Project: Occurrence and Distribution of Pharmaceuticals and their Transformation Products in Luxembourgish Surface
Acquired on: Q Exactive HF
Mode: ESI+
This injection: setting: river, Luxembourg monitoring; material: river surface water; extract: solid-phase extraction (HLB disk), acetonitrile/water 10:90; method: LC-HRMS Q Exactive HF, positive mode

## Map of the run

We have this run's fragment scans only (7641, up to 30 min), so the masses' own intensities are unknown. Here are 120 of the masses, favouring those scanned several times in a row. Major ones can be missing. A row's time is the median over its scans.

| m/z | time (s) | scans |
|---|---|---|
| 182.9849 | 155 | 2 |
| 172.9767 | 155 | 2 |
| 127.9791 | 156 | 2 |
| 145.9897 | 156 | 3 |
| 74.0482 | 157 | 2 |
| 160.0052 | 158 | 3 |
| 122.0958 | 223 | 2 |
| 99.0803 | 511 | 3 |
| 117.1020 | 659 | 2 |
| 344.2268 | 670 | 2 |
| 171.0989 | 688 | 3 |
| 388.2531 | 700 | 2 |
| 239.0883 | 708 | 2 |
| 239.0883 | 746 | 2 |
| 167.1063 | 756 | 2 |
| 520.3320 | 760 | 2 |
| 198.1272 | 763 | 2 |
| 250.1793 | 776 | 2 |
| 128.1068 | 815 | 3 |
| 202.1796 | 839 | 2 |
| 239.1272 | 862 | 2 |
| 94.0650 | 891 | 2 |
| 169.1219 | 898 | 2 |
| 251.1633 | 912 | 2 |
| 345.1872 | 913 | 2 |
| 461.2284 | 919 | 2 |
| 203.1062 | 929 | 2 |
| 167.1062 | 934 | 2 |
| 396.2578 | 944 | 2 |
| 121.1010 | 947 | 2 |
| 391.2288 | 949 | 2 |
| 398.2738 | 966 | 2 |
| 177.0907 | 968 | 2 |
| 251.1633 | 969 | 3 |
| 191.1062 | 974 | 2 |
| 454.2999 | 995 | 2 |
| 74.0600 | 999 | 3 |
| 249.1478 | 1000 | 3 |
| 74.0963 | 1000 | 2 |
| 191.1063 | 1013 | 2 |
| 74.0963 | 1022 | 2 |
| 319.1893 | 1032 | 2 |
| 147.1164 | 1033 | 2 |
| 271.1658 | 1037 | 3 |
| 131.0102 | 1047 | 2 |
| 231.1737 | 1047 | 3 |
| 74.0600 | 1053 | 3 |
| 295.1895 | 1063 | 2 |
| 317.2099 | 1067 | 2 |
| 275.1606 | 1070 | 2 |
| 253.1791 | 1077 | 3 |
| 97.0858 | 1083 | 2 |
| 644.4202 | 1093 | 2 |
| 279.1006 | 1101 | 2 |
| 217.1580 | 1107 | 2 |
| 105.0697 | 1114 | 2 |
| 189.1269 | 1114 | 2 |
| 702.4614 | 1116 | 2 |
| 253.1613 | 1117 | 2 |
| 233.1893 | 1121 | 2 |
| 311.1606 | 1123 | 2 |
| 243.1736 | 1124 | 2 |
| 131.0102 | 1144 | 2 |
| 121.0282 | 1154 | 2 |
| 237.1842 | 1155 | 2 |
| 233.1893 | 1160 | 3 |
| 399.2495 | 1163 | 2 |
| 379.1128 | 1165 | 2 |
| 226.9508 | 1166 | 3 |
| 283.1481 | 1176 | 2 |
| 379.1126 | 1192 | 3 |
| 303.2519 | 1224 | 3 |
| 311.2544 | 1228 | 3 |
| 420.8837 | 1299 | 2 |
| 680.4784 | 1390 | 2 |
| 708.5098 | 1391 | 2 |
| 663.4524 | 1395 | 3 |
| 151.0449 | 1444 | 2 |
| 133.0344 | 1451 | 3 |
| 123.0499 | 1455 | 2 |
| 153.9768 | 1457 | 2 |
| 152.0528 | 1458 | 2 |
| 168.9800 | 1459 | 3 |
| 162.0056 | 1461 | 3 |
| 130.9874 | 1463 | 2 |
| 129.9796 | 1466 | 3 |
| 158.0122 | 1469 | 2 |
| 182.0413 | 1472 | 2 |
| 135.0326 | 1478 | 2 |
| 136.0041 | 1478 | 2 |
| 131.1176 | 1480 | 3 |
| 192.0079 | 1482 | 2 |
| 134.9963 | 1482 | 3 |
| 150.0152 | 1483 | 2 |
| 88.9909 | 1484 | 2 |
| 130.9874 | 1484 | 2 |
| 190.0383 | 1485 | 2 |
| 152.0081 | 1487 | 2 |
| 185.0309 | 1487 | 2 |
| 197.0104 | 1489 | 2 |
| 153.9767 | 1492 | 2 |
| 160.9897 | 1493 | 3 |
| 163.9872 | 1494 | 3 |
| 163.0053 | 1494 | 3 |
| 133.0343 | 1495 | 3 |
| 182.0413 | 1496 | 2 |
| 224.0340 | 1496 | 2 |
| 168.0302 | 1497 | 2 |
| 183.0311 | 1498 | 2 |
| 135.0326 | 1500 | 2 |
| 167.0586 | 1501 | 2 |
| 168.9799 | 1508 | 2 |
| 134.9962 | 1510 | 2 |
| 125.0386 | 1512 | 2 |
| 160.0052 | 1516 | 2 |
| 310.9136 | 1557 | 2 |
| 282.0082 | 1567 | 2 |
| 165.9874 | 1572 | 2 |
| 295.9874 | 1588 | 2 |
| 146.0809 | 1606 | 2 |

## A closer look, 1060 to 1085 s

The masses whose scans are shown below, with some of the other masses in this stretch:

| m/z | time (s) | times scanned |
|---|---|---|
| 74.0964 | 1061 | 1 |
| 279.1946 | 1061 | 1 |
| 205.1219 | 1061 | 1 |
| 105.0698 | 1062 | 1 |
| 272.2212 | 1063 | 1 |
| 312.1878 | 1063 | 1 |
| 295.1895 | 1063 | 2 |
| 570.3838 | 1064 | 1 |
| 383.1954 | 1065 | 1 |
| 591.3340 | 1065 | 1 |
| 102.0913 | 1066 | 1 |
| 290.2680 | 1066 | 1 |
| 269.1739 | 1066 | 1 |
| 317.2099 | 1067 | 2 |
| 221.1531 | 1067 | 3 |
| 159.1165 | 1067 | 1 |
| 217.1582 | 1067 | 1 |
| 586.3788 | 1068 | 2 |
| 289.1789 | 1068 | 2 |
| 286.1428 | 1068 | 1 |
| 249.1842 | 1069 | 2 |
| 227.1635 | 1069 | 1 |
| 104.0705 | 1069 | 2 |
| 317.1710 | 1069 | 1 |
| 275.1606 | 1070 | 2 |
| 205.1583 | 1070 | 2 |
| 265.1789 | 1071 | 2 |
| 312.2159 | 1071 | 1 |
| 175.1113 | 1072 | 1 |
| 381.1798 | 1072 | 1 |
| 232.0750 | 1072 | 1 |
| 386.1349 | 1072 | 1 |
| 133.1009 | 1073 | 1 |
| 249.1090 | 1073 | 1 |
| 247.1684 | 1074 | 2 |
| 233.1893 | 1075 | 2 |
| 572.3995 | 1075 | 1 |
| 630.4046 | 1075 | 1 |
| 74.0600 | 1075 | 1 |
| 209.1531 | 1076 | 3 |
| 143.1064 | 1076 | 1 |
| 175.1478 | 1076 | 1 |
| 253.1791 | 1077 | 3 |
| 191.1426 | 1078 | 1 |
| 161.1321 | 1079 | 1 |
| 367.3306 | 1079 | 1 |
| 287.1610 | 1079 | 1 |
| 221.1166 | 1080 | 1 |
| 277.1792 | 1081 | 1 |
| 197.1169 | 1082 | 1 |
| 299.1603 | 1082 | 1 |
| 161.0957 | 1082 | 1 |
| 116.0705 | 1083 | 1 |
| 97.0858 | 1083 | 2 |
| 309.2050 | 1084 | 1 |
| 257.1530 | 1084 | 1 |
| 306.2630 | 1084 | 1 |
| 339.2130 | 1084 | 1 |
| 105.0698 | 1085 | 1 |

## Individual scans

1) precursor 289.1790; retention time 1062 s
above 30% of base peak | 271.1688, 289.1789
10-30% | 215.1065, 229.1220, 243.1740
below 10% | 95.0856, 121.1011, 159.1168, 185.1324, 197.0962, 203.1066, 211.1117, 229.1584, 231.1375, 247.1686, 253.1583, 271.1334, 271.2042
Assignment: Composition C18H25O3+; not identified further. (p = 0.98).
Peaks: 95.0856 C7H11+; 121.1011 C9H13+; 159.1168 C12H15+; 185.1324 C14H17+; 203.1066 C13H15O2+; 211.1117 C15H15O+; 215.1065 C14H15O2+; 229.1220 C15H17O2+; 229.1584 C16H21O+; 231.1375 C15H19O2+; 243.1740 C17H23O+; 247.1686 C16H23O2+; 253.1583 C18H21O+; 271.1688 C18H23O2+; 289.1789 C18H25O3+ (precursor)

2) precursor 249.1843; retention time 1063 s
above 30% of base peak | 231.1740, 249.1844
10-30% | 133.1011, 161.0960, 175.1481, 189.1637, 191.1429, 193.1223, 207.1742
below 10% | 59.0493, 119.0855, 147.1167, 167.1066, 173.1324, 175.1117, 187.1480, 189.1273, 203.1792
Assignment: Composition C16H25O2+; not identified further. (p = 1.00).
Peaks: 59.0493 C3H7O+; 119.0855 C9H11+; 133.1011 C10H13+; 147.1167 C11H15+; 161.0960 C11H13O+; 167.1066 C10H15O2+; 173.1324 C13H17+; 175.1117 C12H15O+; 175.1481 C13H19+; 187.1480 C14H19+; 189.1273 C13H17O+; 189.1637 C14H21+; 191.1429 C13H19O+; 193.1223 C12H17O2+; 203.1792 C15H23+; 207.1742 C14H23O+; 231.1740 C16H23O+; 249.1844 C16H25O2+ (precursor)

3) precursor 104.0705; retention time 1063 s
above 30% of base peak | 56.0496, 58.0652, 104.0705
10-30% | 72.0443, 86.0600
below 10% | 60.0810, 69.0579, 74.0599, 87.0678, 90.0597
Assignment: Composition C4H10NO2+; not identified further. (p = 1.00).
Peaks: 56.0496 C3H6N+; 58.0652 C3H8N+; 72.0443 C3H6NO+; 74.0599 C3H8NO+; 86.0600 C4H8NO+; 104.0705 C4H10NO2+ (precursor)

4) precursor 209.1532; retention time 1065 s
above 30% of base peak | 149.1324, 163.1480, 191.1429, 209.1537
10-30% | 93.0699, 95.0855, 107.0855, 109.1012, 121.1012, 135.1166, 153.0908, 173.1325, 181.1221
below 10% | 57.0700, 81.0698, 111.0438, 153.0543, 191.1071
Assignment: Composition C13H21O2+; not identified further. (p = 1.00).
Peaks: 57.0700 C4H9+; 81.0698 C6H9+; 93.0699 C7H9+; 95.0855 C7H11+; 107.0855 C8H11+; 109.1012 C8H13+; 111.0438 C6H7O2+; 121.1012 C9H13+; 135.1166 C10H15+; 149.1324 C11H17+; 153.0908 C9H13O2+; 163.1480 C12H19+; 173.1325 C13H17+; 181.1221 C11H17O2+; 191.1429 C13H19O+; 209.1537 C13H21O2+ (precursor)

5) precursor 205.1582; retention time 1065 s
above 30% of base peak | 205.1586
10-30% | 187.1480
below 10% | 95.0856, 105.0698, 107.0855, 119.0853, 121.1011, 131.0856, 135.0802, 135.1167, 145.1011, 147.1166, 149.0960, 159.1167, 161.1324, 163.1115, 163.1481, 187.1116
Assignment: Composition C14H21O+; not identified further. (p = 1.00).
Peaks: 95.0856 C7H11+; 105.0698 C8H9+; 107.0855 C8H11+; 119.0853 C9H11+; 121.1011 C9H13+; 131.0856 C10H11+; 135.0802 C9H11O+; 135.1167 C10H15+; 145.1011 C11H13+; 147.1166 C11H15+; 149.0960 C10H13O+; 159.1167 C12H15+; 161.1324 C12H17+; 163.1115 C11H15O+; 163.1481 C12H19+; 187.1480 C14H19+; 205.1586 C14H21O+ (precursor)

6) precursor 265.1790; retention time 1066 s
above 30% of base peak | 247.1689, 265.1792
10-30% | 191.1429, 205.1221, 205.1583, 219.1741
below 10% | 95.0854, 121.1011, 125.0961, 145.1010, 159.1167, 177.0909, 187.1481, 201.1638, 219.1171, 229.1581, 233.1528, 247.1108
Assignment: Composition C16H25O3+; not identified further. (p = 0.99).
Peaks: 95.0854 C7H11+; 121.1011 C9H13+; 125.0961 C8H13O+; 145.1010 C11H13+; 159.1167 C12H15+; 177.0909 C11H13O2+; 187.1481 C14H19+; 191.1429 C13H19O+; 201.1638 C15H21+; 205.1221 C13H17O2+; 205.1583 C14H21O+; 219.1741 C15H23O+; 229.1581 C16H21O+; 233.1528 C15H21O2+; 247.1689 C16H23O2+; 265.1792 C16H25O3+ (precursor)

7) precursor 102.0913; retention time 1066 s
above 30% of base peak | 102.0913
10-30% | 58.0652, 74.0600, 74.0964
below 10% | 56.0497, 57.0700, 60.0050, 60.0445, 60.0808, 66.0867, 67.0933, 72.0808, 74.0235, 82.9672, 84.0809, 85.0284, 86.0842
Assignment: Composition C5H12NO+; not identified further. (p = 1.00).
Peaks: 56.0497 C3H6N+; 57.0700 C4H9+; 58.0652 C3H8N+; 60.0445 C2H6NO+; 60.0808 C3H10N+; 72.0808 C4H10N+; 74.0600 C3H8NO+; 74.0964 C4H12N+; 84.0809 C5H10N+; 102.0913 C5H12NO+ (precursor)

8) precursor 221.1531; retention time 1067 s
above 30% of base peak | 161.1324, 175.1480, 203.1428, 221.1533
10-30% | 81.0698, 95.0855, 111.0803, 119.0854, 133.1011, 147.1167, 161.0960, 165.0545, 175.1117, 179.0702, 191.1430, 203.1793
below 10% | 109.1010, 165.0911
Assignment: Composition C14H21O2+; not identified further. (p = 1.00).
Peaks: 81.0698 C6H9+; 95.0855 C7H11+; 109.1010 C8H13+; 111.0803 C7H11O+; 119.0854 C9H11+; 133.1011 C10H13+; 147.1167 C11H15+; 161.0960 C11H13O+; 161.1324 C12H17+; 165.0911 C10H13O2+; 175.1117 C12H15O+; 175.1480 C13H19+; 191.1430 C13H19O+; 203.1428 C14H19O+; 221.1533 C14H21O2+ (precursor)

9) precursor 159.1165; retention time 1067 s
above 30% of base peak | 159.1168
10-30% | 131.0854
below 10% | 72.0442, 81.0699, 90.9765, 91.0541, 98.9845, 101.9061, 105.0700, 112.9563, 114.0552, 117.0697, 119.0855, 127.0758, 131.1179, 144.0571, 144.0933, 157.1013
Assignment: Composition C12H15+; not identified further. (p = 1.00).
Peaks: 81.0699 C6H9+; 91.0541 C7H7+; 105.0700 C8H9+; 117.0697 C9H9+; 119.0855 C9H11+; 131.0854 C10H11+; 144.0933 C11H12+•; 159.1168 C12H15+ (precursor)

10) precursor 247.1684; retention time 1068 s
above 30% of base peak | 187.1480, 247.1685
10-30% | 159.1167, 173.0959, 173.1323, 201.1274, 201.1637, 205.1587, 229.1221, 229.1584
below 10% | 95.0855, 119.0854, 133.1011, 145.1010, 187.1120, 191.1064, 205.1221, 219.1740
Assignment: Composition C16H23O2+; not identified further. (p = 0.99).
Peaks: 95.0855 C7H11+; 119.0854 C9H11+; 133.1011 C10H13+; 145.1010 C11H13+; 159.1167 C12H15+; 173.0959 C12H13O+; 173.1323 C13H17+; 187.1120 C13H15O+; 187.1480 C14H19+; 191.1064 C12H15O2+; 201.1274 C14H17O+; 201.1637 C15H21+; 205.1221 C13H17O2+; 205.1587 C14H21O+; 219.1740 C15H23O+; 229.1584 C16H21O+; 247.1685 C16H23O2+ (precursor)

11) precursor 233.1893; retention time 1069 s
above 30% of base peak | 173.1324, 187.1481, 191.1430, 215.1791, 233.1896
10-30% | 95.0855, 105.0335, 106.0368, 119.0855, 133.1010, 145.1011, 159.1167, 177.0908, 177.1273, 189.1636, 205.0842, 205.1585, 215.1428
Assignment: Composition C16H25O+; not identified further. (p = 1.00).
Peaks: 95.0855 C7H11+; 105.0335 C7H5O+; 119.0855 C9H11+; 133.1010 C10H13+; 145.1011 C11H13+; 159.1167 C12H15+; 173.1324 C13H17+; 177.1273 C12H17O+; 187.1481 C14H19+; 189.1636 C14H21+; 191.1430 C13H19O+; 205.1585 C14H21O+; 215.1791 C16H23+; 233.1896 C16H25O+ (precursor)

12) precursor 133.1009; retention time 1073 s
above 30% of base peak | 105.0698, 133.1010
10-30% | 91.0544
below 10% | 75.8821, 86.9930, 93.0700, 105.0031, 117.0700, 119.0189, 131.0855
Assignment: Composition C10H13+; not identified further. (p = 1.00).
Peaks: 91.0544 C7H7+; 93.0700 C7H9+; 105.0698 C8H9+; 117.0700 C9H9+; 133.1010 C10H13+ (precursor)

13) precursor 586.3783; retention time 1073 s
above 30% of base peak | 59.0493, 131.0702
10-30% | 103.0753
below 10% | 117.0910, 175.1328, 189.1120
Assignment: Likely formula C27H52O12 ([M+NH4]+, ion C27H56NO12+). (p = 0.96).
Peaks: 59.0493 C3H7O+; 103.0753 C5H11O2+; 117.0910 C6H13O2+; 131.0702 C6H11O3+

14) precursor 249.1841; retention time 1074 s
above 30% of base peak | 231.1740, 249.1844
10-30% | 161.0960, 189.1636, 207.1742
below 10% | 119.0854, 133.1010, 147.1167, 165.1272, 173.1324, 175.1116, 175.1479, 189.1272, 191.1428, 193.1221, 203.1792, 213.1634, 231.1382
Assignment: Likely formula C16H24O2 ([M+H]+, ion C16H25O2+). (p = 0.79).
Peaks: 119.0854 C9H11+; 133.1010 C10H13+; 147.1167 C11H15+; 161.0960 C11H13O+; 165.1272 C11H17O+; 173.1324 C13H17+; 175.1116 C12H15O+; 175.1479 C13H19+; 189.1272 C13H17O+; 189.1636 C14H21+; 191.1428 C13H19O+; 193.1221 C12H17O2+; 203.1792 C15H23+; 207.1742 C14H23O+; 213.1634 C16H21+; 231.1740 C16H23O+; 249.1844 C16H25O2+ (precursor)

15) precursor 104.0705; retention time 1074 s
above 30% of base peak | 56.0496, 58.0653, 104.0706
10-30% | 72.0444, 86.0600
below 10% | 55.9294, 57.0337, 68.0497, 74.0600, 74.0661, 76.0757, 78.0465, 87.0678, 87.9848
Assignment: Composition C4H10NO2+; not identified further. (p = 1.00).
Peaks: 56.0496 C3H6N+; 58.0653 C3H8N+; 72.0444 C3H6NO+; 74.0600 C3H8NO+; 76.0757 C3H10NO+; 86.0600 C4H8NO+; 104.0706 C4H10NO2+ (precursor)

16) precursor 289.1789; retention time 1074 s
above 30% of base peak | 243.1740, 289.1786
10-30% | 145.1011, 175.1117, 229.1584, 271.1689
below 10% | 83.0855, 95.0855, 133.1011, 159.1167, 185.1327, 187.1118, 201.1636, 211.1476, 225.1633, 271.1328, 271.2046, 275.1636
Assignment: Composition C18H25O3+; not identified further. (p = 0.99).
Peaks: 83.0855 C6H11+; 95.0855 C7H11+; 133.1011 C10H13+; 145.1011 C11H13+; 159.1167 C12H15+; 175.1117 C12H15O+; 185.1327 C14H17+; 187.1118 C13H15O+; 201.1636 C15H21+; 211.1476 C16H19+; 225.1633 C17H21+; 229.1584 C16H21O+; 243.1740 C17H23O+; 271.1689 C18H23O2+; 275.1636 C17H23O3+; 289.1786 C18H25O3+ (precursor)

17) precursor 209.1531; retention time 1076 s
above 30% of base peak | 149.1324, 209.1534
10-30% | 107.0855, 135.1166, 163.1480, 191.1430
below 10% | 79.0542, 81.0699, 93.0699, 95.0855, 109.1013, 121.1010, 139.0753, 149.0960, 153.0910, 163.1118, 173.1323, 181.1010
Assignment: Composition C13H21O2+; not identified further. (p = 1.00).
Peaks: 79.0542 C6H7+; 81.0699 C6H9+; 93.0699 C7H9+; 95.0855 C7H11+; 107.0855 C8H11+; 109.1013 C8H13+; 121.1010 C9H13+; 135.1166 C10H15+; 139.0753 C8H11O2+; 149.0960 C10H13O+; 149.1324 C11H17+; 153.0910 C9H13O2+; 163.1118 C11H15O+; 163.1480 C12H19+; 173.1323 C13H17+; 191.1430 C13H19O+; 209.1534 C13H21O2+ (precursor)

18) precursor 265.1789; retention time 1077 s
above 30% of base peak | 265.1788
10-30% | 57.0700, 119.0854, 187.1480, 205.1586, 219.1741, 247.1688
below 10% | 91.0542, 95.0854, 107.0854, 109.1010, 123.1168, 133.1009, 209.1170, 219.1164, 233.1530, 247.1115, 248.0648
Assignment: Composition C16H25O3+; not identified further. (p = 1.00).
Peaks: 57.0700 C4H9+; 91.0542 C7H7+; 95.0854 C7H11+; 107.0854 C8H11+; 109.1010 C8H13+; 119.0854 C9H11+; 123.1168 C9H15+; 133.1009 C10H13+; 187.1480 C14H19+; 205.1586 C14H21O+; 209.1170 C12H17O3+; 219.1741 C15H23O+; 233.1530 C15H21O2+; 247.1688 C16H23O2+; 265.1788 C16H25O3+ (precursor)

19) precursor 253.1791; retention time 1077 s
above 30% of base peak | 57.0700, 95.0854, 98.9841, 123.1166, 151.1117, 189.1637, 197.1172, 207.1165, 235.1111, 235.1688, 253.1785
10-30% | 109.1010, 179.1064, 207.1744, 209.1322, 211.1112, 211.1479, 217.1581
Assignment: Composition C15H25O3+; not identified further. (p = 0.99).
Peaks: 57.0700 C4H9+; 95.0854 C7H11+; 109.1010 C8H13+; 123.1166 C9H15+; 151.1117 C10H15O+; 179.1064 C11H15O2+; 189.1637 C14H21+; 197.1172 C11H17O3+; 207.1744 C14H23O+; 217.1581 C15H21O+; 235.1688 C15H23O2+; 253.1785 C15H25O3+ (precursor)
Chance of each structure for C15H24O3 [M+H]+: juvenile hormone III acid, CC(=CC(=O)O)CCC=C(C)CCC1OC1(C)C, p=14%; CC1(C)CCCC2(C)CC(CC(=O)O)C(=O)CC12, p=5%; something else, p=81%

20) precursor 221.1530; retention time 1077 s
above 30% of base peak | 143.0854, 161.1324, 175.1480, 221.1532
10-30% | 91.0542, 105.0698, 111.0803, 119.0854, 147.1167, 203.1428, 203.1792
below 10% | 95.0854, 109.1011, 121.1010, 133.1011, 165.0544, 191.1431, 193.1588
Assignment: Composition C14H21O2+; not identified further. (p = 1.00).
Peaks: 91.0542 C7H7+; 95.0854 C7H11+; 105.0698 C8H9+; 109.1011 C8H13+; 111.0803 C7H11O+; 119.0854 C9H11+; 121.1010 C9H13+; 133.1011 C10H13+; 143.0854 C11H11+; 147.1167 C11H15+; 161.1324 C12H17+; 175.1480 C13H19+; 191.1431 C13H19O+; 193.1588 C13H21O+; 203.1428 C14H19O+; 221.1532 C14H21O2+ (precursor)

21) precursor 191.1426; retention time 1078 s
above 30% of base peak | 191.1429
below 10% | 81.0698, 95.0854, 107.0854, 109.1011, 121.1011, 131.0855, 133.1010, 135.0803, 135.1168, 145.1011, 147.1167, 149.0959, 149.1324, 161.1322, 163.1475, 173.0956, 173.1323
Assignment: Composition C13H19O+; not identified further. (p = 1.00).
Peaks: 81.0698 C6H9+; 95.0854 C7H11+; 107.0854 C8H11+; 109.1011 C8H13+; 121.1011 C9H13+; 131.0855 C10H11+; 133.1010 C10H13+; 135.0803 C9H11O+; 135.1168 C10H15+; 145.1011 C11H13+; 147.1167 C11H15+; 149.0959 C10H13O+; 149.1324 C11H17+; 161.1322 C12H17+; 163.1475 C12H19+; 173.1323 C13H17+; 191.1429 C13H19O+ (precursor)

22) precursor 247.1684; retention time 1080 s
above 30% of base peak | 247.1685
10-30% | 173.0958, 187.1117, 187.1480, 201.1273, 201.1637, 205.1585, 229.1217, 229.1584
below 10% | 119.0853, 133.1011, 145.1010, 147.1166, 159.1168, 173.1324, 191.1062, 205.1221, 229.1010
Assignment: Composition C16H23O2+; not identified further. (p = 0.99).
Peaks: 119.0853 C9H11+; 133.1011 C10H13+; 145.1010 C11H13+; 147.1166 C11H15+; 159.1168 C12H15+; 173.0958 C12H13O+; 173.1324 C13H17+; 187.1117 C13H15O+; 187.1480 C14H19+; 191.1062 C12H15O2+; 201.1273 C14H17O+; 201.1637 C15H21+; 205.1221 C13H17O2+; 205.1585 C14H21O+; 229.1584 C16H21O+; 247.1685 C16H23O2+ (precursor)

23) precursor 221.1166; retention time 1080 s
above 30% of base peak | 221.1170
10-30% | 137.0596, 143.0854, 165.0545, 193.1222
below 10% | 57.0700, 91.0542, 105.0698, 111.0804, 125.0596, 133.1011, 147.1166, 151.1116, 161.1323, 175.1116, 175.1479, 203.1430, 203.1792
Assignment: Composition C13H17O3+; not identified further. (p = 1.00).
Peaks: 57.0700 C4H9+; 91.0542 C7H7+; 105.0698 C8H9+; 111.0804 C7H11O+; 125.0596 C7H9O2+; 133.1011 C10H13+; 137.0596 C8H9O2+; 143.0854 C11H11+; 147.1166 C11H15+; 151.1116 C10H15O+; 165.0545 C9H9O3+; 175.1116 C12H15O+; 193.1222 C12H17O2+; 221.1170 C13H17O3+ (precursor)

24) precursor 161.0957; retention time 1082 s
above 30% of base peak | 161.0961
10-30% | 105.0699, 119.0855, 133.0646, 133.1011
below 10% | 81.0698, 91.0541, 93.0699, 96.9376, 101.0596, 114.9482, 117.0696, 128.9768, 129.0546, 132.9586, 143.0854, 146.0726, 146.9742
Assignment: Composition C11H13O+; not identified further. (p = 0.99).
Peaks: 81.0698 C6H9+; 91.0541 C7H7+; 93.0699 C7H9+; 105.0699 C8H9+; 117.0696 C9H9+; 119.0855 C9H11+; 133.0646 C9H9O+; 133.1011 C10H13+; 143.0854 C11H11+; 146.0726 C10H10O+•; 161.0961 C11H13O+ (precursor)

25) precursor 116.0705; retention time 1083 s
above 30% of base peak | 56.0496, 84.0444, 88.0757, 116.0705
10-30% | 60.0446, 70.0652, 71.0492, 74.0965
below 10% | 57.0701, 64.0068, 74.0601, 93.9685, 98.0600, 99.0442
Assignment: Composition C5H10NO2+; not identified further. (p = 1.00).
Peaks: 56.0496 C3H6N+; 57.0701 C4H9+; 60.0446 C2H6NO+; 70.0652 C4H8N+; 71.0492 C4H7O+; 74.0601 C3H8NO+; 84.0444 C4H6NO+; 88.0757 C4H10NO+; 98.0600 C5H8NO+; 99.0442 C5H7O2+; 116.0705 C5H10NO2+ (precursor)

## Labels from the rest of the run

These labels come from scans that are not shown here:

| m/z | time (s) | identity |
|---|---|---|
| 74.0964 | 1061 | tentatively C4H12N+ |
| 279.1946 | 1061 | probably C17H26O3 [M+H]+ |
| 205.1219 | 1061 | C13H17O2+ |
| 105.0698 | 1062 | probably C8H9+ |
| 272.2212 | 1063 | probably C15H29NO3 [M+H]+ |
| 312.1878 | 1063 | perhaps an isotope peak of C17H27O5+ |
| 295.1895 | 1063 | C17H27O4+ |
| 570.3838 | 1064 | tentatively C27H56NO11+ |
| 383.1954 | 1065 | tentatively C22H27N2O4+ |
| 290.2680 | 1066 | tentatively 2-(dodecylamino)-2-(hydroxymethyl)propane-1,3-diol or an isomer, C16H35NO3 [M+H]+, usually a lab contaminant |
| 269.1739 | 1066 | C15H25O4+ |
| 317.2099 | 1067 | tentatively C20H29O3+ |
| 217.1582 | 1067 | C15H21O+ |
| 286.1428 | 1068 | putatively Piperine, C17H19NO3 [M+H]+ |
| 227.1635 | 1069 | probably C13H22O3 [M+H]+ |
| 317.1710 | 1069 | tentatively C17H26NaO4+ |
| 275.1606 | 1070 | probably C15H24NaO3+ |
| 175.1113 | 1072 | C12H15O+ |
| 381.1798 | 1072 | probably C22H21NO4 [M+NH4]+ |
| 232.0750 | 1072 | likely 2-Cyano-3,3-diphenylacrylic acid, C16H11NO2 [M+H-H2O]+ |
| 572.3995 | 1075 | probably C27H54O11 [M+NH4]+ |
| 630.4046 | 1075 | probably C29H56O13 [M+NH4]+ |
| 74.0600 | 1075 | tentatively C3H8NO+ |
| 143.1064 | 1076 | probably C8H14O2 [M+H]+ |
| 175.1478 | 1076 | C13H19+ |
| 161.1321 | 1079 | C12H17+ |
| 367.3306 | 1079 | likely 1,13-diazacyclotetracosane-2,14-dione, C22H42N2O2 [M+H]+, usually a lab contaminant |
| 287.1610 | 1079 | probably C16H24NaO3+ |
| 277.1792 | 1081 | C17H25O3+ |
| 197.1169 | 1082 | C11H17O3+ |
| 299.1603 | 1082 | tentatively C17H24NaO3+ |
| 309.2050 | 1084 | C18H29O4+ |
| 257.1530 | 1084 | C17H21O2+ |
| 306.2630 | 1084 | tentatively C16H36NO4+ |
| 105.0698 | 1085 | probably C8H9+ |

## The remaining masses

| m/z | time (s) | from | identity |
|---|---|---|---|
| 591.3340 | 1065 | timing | probably [M+Na]+ of the molecule that gives 586.3788 (C27H52O12) |
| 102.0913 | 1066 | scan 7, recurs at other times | C5H12NO+ (perhaps background, or a peak's tail) |
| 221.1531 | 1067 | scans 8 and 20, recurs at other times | C14H21O2+ (perhaps background, or a peak's tail) |
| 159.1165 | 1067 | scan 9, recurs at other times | C12H15+ (perhaps background, or a peak's tail) |
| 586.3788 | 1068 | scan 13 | probably C27H52O12 [M+NH4]+ |
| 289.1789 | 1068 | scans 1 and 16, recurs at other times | C18H25O3+ (perhaps background, or a peak's tail) |
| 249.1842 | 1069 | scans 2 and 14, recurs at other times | probably C16H24O2 [M+H]+ (perhaps background, or a peak's tail) |
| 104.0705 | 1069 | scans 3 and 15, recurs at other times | C4H10NO2+ (perhaps background, or a peak's tail) |
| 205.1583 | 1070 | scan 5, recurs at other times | C14H21O+ (perhaps background, or a peak's tail) |
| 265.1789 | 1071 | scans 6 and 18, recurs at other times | C16H25O3+ (perhaps background, or a peak's tail) |
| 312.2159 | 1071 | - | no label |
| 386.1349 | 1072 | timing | probably [M+Na]+ of the molecule that gives 381.1798 (C22H21NO4) |
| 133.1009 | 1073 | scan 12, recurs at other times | C10H13+ (perhaps background, or a peak's tail) |
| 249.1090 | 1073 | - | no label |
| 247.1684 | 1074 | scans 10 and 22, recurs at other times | C16H23O2+ (perhaps background, or a peak's tail) |
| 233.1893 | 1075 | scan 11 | C16H25O+ |
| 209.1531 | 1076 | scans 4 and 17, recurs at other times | C13H21O2+ (perhaps background, or a peak's tail) |
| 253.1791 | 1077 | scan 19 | C15H25O3+ |
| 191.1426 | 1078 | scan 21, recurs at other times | C13H19O+ (perhaps background, or a peak's tail) |
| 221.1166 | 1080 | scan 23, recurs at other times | C13H17O3+ (perhaps background, or a peak's tail) |
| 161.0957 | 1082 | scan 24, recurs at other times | C11H13O+ (perhaps background, or a peak's tail) |
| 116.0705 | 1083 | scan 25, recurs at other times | C5H10NO2+ (perhaps background, or a peak's tail) |
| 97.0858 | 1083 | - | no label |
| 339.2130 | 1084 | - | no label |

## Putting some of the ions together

- At 1068 s, 2 masses probably come from one molecule, C27H52O12: 586.3788 [M+NH4]+ and 591.3340 [M+Na]+.
- At 1072 s, 2 masses probably come from one molecule, C22H21NO4: 381.1798 [M+NH4]+ and 386.1349 [M+Na]+.